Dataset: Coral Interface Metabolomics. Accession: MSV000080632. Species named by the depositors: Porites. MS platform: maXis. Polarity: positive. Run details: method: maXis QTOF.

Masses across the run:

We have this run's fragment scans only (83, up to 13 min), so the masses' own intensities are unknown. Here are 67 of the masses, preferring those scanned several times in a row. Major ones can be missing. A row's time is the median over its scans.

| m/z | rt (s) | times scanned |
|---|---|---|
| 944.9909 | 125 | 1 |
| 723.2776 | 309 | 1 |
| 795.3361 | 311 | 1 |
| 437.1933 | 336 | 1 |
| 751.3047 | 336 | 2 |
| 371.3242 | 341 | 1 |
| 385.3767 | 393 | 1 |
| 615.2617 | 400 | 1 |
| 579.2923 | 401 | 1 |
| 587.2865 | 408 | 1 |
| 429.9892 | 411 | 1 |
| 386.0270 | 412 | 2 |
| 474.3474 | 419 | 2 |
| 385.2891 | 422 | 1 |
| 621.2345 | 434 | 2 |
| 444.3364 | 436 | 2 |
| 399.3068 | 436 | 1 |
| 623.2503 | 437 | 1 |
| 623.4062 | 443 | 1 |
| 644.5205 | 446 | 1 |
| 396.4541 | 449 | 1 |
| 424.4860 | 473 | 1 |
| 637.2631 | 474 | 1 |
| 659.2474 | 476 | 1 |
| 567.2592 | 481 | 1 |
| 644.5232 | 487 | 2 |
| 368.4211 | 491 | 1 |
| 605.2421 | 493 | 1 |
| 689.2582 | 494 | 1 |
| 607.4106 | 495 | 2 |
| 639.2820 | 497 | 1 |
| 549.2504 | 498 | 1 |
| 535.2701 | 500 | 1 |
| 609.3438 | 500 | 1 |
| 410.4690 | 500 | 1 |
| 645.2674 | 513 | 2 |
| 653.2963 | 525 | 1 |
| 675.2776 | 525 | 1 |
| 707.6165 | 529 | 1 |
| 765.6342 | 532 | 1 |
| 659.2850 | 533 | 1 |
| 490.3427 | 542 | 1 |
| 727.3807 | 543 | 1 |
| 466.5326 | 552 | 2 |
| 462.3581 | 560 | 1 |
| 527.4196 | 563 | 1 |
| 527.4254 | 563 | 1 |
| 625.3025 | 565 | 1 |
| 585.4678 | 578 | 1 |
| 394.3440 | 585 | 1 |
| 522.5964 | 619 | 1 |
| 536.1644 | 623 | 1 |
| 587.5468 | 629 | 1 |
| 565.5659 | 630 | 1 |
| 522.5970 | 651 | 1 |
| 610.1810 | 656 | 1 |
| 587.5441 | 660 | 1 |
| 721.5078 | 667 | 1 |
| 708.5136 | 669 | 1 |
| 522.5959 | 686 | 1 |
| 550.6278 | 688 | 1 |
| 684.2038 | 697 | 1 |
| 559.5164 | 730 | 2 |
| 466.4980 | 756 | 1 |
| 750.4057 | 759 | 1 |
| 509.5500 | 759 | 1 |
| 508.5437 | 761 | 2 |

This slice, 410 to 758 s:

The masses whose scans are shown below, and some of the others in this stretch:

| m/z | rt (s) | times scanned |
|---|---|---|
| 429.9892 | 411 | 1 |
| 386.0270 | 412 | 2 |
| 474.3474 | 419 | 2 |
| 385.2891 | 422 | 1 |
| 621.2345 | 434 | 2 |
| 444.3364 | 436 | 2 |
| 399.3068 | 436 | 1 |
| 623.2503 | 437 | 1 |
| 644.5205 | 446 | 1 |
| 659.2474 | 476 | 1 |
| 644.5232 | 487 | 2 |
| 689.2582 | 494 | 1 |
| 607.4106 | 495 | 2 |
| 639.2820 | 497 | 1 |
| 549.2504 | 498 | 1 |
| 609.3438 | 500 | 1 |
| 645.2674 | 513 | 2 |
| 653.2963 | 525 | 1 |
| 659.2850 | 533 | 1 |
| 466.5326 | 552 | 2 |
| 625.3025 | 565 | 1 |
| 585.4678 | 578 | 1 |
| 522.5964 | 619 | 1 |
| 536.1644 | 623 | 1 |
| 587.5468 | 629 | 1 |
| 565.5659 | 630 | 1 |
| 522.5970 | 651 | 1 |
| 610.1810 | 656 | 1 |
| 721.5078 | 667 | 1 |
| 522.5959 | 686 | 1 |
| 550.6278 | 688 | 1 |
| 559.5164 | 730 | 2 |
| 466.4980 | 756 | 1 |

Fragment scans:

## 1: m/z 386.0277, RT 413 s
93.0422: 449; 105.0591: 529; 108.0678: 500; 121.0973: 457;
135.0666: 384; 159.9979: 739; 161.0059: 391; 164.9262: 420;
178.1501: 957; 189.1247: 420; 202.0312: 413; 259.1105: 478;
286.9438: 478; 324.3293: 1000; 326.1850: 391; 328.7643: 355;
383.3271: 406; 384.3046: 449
Low-mass fragments fit 135.0666 C6H7N4+, 121.0973 C4H13N2O2+.

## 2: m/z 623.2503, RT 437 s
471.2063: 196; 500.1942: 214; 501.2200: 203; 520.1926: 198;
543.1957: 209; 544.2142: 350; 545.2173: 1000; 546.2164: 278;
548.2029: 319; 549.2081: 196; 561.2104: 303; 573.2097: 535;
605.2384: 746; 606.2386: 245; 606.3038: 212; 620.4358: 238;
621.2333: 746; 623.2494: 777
Ion C32H39ClF3N2O5+; neutral C32H38ClF3N2O5, RDBE 13; structure open.
Assigned peaks:
- 623.2494 precursor
- 605.2384 C32H37ClF3N2O4+ (loss of H2O)
- 561.2104 C30H33ClF3N2O3+ (loss of C2H6O2)
- 549.2081 C29H34ClF2NO5+•
- 548.2029 C29H33ClF2NO5+ (loss of C3H6FN)
- 546.2164 C31H34ClF3O3+•
- 545.2173 C30H33ClF3N2O2+ (loss of C2H6O3)
- 544.2142 C29H34ClFN2O5+•
- 543.1957 C30H32ClF2NO4+•

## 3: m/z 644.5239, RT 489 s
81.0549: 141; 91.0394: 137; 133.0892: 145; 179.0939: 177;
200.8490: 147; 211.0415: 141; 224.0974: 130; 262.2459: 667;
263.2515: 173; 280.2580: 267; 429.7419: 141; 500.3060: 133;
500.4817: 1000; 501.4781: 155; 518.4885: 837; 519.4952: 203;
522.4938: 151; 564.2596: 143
Low-mass fragments fit 91.0394 C3H7O3+.

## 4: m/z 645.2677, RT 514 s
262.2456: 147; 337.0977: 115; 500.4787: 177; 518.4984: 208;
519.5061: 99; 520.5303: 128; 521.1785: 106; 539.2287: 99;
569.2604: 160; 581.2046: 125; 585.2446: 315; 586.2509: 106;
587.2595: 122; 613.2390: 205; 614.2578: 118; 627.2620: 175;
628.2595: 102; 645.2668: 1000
Tentative composition C36H38N4NaO6+. Another ion of the same compound would help confirm this.

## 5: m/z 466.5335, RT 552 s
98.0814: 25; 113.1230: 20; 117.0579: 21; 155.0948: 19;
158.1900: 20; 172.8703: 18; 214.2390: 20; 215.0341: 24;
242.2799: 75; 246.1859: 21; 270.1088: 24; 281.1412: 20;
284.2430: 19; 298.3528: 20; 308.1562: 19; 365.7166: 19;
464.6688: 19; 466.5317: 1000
Tentative composition C32H68N+. This scan alone may not settle the call.

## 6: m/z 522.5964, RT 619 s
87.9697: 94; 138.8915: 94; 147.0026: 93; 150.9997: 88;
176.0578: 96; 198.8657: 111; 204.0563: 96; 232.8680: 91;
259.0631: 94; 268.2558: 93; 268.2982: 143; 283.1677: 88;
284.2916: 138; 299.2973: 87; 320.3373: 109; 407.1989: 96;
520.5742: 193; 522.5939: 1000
Tentative composition C36H76N+.

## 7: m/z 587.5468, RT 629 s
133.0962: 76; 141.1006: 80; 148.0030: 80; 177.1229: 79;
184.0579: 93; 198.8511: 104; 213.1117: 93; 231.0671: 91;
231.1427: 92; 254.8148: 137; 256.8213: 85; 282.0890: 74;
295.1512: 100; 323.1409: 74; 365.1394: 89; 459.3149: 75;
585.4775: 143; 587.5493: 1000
Tentative composition C36H72N2NaO2+. Another ion of the same compound would help confirm this.

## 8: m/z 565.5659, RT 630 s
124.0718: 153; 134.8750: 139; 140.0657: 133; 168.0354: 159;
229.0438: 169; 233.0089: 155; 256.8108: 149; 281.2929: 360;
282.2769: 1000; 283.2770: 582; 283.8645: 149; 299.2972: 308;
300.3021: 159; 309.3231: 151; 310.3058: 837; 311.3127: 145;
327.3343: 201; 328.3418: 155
The ion is C36H73N2O2+. This scan alone may not settle the call. Much of the strong signal is not assigned to this ion.

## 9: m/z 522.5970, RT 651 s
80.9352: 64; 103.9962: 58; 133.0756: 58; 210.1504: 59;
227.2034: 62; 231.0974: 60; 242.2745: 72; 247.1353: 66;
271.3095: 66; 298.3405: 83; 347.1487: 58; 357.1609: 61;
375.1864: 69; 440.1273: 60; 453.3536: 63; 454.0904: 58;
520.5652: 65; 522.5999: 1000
Tentative composition C36H76N+.

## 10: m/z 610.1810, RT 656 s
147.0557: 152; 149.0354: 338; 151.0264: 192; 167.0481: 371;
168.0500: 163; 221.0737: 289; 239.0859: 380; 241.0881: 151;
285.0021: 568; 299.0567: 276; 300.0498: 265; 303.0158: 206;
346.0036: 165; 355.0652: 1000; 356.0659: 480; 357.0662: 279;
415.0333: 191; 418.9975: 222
Reads as siloxane background ion. This scan alone may not settle the call.

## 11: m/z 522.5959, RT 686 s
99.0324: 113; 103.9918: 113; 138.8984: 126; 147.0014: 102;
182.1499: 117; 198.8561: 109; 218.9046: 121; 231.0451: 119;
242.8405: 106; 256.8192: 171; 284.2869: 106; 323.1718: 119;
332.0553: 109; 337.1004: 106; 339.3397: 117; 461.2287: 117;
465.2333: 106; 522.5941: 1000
Tentative composition C36H76N+. Much of the strong signal is not assigned to this ion.

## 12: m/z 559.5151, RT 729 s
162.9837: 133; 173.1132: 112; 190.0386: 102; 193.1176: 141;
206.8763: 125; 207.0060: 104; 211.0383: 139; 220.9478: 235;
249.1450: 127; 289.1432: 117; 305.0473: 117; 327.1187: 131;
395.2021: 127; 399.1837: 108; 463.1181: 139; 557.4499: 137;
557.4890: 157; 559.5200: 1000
Tentative composition C34H68N2NaO2+. Another ion of the same compound would help confirm this.

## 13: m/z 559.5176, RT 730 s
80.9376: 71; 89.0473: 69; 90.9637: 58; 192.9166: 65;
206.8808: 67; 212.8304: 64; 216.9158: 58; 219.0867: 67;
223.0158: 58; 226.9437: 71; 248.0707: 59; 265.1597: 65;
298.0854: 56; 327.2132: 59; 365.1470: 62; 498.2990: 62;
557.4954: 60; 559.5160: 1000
Tentative composition C34H68N2NaO2+. Another ion of the same compound would help confirm this.

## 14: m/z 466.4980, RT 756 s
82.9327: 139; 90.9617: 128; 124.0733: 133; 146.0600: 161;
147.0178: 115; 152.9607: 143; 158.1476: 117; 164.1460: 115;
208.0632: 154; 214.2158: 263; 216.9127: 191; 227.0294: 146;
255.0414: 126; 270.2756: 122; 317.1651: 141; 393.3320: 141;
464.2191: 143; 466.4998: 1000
Tentative composition C31H64NO+. Much of the strong signal is not assigned to this ion.

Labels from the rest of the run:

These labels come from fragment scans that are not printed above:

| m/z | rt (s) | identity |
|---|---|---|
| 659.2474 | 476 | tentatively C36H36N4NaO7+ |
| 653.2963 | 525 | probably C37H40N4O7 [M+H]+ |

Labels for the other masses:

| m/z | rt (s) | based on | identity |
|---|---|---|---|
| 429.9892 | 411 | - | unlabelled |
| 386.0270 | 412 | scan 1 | unlabelled |
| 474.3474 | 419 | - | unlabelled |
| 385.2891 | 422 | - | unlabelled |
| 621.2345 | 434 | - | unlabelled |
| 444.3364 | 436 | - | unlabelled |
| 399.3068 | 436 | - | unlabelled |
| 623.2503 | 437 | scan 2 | C32H39ClF3N2O5+ |
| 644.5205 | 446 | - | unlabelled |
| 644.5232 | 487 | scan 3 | unlabelled |
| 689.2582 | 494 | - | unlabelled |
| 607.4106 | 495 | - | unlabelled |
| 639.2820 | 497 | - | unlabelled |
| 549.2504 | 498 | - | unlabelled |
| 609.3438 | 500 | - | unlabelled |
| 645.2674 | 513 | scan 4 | tentatively C36H38N4NaO6+ |
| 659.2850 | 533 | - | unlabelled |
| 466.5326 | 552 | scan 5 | tentatively C32H68N+ |
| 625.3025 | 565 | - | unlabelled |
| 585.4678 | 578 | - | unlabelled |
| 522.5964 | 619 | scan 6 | tentatively C36H76N+ |
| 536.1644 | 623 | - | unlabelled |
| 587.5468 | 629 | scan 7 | tentatively C36H72N2NaO2+ |
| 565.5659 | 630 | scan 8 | probably C36H73N2O2+ (the spectrum may be mixed) |
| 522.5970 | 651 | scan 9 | tentatively C36H76N+ |
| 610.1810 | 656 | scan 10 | probably a siloxane background ion |
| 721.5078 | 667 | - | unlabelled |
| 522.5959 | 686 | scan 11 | tentatively C36H76N+ (the spectrum may be mixed) |
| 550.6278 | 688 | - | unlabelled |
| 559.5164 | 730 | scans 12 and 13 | tentatively C34H68N2NaO2+ |
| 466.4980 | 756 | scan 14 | tentatively C31H64NO+ (the spectrum may be mixed) |